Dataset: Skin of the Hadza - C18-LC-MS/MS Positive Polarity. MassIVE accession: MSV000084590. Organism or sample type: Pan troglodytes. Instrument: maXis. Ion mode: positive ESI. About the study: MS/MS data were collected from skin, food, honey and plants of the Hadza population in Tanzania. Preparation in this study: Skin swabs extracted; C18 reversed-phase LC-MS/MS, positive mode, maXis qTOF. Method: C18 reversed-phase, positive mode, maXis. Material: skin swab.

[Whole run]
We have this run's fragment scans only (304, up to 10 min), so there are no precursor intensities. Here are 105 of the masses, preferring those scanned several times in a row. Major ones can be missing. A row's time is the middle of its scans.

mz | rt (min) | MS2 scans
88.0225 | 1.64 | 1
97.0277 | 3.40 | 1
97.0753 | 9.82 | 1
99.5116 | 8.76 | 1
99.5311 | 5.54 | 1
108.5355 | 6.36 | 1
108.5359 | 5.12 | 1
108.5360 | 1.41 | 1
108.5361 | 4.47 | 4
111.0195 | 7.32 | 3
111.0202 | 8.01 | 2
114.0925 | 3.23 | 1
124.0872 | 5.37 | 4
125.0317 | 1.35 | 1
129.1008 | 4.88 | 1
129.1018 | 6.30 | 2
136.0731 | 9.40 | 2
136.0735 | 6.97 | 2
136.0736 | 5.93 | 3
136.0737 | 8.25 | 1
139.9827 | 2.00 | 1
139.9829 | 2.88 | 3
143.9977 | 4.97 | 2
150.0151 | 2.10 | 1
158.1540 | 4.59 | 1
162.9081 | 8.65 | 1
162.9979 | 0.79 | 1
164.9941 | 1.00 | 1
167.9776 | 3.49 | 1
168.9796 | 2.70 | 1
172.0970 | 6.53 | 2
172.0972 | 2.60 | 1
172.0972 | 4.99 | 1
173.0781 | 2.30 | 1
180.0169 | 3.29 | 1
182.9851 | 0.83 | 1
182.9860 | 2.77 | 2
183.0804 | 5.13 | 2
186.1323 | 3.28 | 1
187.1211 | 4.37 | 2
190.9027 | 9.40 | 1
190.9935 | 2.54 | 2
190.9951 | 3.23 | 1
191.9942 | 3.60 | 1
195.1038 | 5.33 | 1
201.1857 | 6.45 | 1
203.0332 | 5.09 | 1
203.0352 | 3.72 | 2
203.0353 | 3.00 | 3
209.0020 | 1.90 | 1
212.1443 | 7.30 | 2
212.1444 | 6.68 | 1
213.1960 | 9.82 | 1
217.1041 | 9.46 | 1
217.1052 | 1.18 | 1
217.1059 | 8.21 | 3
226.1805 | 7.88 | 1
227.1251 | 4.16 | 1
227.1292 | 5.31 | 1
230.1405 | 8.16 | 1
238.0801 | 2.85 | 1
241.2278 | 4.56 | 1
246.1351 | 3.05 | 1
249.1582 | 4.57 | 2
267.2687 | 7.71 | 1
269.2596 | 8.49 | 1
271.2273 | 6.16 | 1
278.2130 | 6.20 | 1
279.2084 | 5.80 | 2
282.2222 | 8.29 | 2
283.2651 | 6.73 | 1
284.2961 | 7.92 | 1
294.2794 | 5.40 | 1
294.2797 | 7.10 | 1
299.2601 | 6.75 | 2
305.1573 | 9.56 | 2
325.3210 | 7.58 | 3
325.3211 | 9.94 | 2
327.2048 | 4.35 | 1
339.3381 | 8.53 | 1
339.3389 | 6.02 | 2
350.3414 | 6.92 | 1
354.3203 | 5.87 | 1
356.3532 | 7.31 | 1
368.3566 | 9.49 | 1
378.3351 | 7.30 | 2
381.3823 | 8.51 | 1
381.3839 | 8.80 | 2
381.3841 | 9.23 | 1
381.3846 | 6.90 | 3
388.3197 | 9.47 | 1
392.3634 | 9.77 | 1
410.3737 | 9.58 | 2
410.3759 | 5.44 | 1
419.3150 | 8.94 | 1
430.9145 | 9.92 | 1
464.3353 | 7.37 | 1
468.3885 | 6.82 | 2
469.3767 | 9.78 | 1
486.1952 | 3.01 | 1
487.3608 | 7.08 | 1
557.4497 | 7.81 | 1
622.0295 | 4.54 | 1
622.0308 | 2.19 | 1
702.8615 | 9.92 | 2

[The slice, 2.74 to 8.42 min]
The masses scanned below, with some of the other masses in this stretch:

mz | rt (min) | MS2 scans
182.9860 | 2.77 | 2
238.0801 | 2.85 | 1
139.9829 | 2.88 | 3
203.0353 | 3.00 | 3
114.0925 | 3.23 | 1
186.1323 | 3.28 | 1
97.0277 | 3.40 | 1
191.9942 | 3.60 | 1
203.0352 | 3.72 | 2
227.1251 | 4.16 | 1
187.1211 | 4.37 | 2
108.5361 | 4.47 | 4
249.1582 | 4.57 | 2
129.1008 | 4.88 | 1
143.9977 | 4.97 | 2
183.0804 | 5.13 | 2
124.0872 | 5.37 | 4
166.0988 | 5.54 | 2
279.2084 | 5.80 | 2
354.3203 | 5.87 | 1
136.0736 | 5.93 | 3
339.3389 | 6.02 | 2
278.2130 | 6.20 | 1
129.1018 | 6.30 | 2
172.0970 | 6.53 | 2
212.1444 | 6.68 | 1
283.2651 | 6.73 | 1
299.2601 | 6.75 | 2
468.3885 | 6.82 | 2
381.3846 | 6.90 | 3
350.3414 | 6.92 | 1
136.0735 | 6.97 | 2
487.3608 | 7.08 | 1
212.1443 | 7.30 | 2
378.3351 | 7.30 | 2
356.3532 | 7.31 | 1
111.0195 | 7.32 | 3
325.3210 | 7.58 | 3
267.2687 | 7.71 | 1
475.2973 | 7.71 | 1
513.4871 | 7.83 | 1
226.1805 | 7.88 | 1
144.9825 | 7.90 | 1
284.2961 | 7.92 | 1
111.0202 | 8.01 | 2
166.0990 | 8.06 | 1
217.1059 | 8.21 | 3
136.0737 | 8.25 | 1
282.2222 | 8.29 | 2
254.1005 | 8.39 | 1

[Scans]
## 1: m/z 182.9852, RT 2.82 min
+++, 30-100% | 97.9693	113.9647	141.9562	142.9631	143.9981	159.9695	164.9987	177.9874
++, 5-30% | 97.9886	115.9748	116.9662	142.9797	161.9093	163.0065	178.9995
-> Likely inorganic or metal-containing ion. A better scan would help confirm this. Estimated probability 0.77.

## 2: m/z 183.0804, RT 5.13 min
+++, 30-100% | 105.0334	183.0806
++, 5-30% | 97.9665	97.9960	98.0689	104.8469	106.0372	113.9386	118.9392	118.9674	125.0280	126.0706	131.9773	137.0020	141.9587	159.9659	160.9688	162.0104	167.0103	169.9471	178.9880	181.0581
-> Tentatively Benzophenone, O=C(c1ccccc1)c1ccccc1 (C13H10O, [M+H]+).

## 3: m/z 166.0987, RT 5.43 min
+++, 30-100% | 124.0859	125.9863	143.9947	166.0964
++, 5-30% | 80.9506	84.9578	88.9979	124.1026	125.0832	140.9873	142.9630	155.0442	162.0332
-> Tentative composition C8H12N3O+. A better scan would help confirm this. Much of the strong signal is not assigned to this ion.

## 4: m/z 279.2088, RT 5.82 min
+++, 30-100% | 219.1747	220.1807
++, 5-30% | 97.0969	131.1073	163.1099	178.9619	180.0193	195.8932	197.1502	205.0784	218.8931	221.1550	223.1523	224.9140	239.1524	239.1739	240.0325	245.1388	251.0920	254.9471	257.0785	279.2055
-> Tentative composition C16H27N2O2+. A better scan would help confirm this.

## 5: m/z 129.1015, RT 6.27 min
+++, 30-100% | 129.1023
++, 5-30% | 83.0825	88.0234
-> Tentative composition C6H13N2O+. A better scan would help confirm this.

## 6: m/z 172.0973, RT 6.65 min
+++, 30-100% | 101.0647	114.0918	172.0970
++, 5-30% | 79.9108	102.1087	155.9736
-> Likely formula C8H13NO3 ([M+H]+, ion C8H14NO3+).

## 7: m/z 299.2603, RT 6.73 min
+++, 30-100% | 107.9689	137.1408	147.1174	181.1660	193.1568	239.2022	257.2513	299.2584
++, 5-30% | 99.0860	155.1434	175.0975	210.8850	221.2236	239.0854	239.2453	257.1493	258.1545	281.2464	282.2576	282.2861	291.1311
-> Tentative composition C18H35O3+. A better scan would help confirm this. Much of the strong signal is not assigned to this ion.

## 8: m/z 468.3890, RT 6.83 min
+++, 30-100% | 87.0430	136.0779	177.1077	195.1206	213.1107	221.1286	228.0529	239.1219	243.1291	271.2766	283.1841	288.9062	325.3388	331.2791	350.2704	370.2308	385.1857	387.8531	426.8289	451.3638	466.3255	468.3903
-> Composition C24H54NO7+; not identified further. A better scan would help confirm this. Much of the strong signal is not assigned to this ion.

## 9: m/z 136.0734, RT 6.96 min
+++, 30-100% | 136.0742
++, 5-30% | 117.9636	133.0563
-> Tentative composition C6H11NNaO+. A better scan would help confirm this.

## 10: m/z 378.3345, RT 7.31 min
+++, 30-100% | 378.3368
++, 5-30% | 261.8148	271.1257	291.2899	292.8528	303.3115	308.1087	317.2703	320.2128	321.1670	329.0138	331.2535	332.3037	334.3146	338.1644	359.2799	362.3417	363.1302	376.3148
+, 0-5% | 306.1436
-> Composition C22H45NNaO2+; not identified further. Another ion of the same compound would help confirm this.

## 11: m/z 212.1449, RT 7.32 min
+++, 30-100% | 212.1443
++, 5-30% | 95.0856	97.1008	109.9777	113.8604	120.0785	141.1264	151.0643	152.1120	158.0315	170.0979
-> Tentative composition C15H18N+. A better scan would help confirm this.

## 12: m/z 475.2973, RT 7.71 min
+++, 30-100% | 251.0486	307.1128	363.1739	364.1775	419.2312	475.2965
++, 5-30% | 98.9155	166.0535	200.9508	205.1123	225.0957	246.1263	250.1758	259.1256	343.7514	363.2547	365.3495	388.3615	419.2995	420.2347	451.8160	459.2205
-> Tentative composition C28H44O4P+. A better scan would help confirm this.

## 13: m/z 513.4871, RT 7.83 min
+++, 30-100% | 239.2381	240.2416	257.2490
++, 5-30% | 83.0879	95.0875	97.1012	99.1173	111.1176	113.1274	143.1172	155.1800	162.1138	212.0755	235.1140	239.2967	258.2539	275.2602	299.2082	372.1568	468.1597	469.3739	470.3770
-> Tentative composition C32H65O4+. A better scan would help confirm this. Much of the strong signal is not assigned to this ion.

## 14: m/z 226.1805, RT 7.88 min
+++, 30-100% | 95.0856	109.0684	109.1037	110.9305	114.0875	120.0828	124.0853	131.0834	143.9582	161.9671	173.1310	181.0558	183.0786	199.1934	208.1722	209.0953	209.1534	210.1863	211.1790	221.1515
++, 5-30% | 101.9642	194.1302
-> Tentative composition C13H24NO2+. Much of the strong signal is not assigned to this ion.

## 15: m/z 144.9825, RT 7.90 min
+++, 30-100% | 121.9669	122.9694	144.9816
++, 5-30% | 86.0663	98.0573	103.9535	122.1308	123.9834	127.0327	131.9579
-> Probably not a sample metabolite as such: iron adduct ion, FeC3H7NO2+. A better scan would help confirm this. Estimated probability 0.93.

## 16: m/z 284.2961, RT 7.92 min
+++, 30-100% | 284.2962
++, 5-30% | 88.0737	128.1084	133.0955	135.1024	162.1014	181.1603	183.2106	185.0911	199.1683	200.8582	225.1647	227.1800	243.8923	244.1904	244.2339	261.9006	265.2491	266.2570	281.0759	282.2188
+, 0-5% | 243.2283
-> Tentative composition C18H38NO+.

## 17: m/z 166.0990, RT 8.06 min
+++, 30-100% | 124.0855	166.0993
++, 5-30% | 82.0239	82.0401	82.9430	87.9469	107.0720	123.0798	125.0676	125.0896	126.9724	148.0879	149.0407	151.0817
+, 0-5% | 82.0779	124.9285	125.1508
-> Tentative composition C8H12N3O+. A better scan would help confirm this.

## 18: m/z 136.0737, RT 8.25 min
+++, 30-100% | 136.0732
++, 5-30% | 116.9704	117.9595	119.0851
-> Tentative composition C6H11NNaO+.

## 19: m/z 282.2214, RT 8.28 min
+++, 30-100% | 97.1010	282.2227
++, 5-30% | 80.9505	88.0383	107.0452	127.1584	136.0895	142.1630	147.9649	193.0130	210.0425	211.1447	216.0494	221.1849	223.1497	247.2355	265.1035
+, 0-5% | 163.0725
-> No formula scored well. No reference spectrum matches.

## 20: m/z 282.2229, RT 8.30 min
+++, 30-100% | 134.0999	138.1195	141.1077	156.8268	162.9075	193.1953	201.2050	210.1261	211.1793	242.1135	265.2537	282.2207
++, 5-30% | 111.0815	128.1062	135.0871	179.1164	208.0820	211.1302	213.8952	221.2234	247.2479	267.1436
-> Tentative composition C20H28N+. Much of the strong signal is not assigned to this ion.

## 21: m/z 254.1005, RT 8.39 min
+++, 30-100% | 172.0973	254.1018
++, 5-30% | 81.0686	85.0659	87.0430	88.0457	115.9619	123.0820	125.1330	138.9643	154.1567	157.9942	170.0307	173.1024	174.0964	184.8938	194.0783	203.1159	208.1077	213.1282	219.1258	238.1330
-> Tentative composition C10H17NNaO5+.

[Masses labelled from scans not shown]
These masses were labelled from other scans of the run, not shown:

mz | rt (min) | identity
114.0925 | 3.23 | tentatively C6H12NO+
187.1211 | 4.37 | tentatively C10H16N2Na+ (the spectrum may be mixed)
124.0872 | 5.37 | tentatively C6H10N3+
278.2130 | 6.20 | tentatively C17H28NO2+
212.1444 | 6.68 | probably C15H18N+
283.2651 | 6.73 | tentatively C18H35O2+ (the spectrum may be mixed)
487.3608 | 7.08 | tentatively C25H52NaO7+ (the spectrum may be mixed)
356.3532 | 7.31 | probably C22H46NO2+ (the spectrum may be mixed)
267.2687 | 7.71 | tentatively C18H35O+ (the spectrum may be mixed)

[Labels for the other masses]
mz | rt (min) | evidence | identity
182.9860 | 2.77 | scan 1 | probably an inorganic or metal-containing ion
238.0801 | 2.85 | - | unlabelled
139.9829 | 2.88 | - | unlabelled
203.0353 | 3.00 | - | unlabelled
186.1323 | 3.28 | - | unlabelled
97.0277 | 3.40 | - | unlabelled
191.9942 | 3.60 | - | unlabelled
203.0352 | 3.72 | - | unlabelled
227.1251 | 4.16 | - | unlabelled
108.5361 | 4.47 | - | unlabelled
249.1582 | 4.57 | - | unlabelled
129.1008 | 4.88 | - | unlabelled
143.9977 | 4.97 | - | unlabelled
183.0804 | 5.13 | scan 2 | tentatively Benzophenone, C13H10O [M+H]+, usually a lab contaminant
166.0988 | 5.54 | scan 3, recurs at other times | tentatively C8H12N3O+ (the spectrum may be mixed) (perhaps background, or a peak's tail)
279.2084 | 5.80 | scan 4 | tentatively C16H27N2O2+
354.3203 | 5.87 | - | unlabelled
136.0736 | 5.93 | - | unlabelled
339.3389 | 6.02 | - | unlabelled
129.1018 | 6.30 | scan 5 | tentatively C6H13N2O+
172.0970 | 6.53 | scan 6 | probably C8H13NO3 [M+H]+
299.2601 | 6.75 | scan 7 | tentatively C18H35O3+ (the spectrum may be mixed)
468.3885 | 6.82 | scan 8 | probably C24H54NO7+ (the spectrum may be mixed)
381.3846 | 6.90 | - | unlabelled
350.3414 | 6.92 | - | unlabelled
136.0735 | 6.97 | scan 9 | tentatively C6H11NNaO+
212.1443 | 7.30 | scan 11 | tentatively C15H18N+
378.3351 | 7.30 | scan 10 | probably C22H45NNaO2+
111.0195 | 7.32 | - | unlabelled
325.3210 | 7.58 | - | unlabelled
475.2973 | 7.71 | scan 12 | tentatively C28H44O4P+
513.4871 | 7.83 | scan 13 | tentatively C32H65O4+ (the spectrum may be mixed)
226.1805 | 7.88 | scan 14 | tentatively C13H24NO2+ (the spectrum may be mixed)
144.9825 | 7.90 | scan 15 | probably an iron adduct ion
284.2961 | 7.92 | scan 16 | tentatively C18H38NO+
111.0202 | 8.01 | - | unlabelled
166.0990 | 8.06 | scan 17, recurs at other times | tentatively C8H12N3O+ (perhaps background, or a peak's tail)
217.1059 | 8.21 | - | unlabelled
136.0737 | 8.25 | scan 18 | tentatively C6H11NNaO+
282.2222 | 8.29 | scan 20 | tentatively C20H28N+ (the spectrum may be mixed)
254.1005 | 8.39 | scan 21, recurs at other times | tentatively C10H17NNaO5+ (perhaps background, or a peak's tail)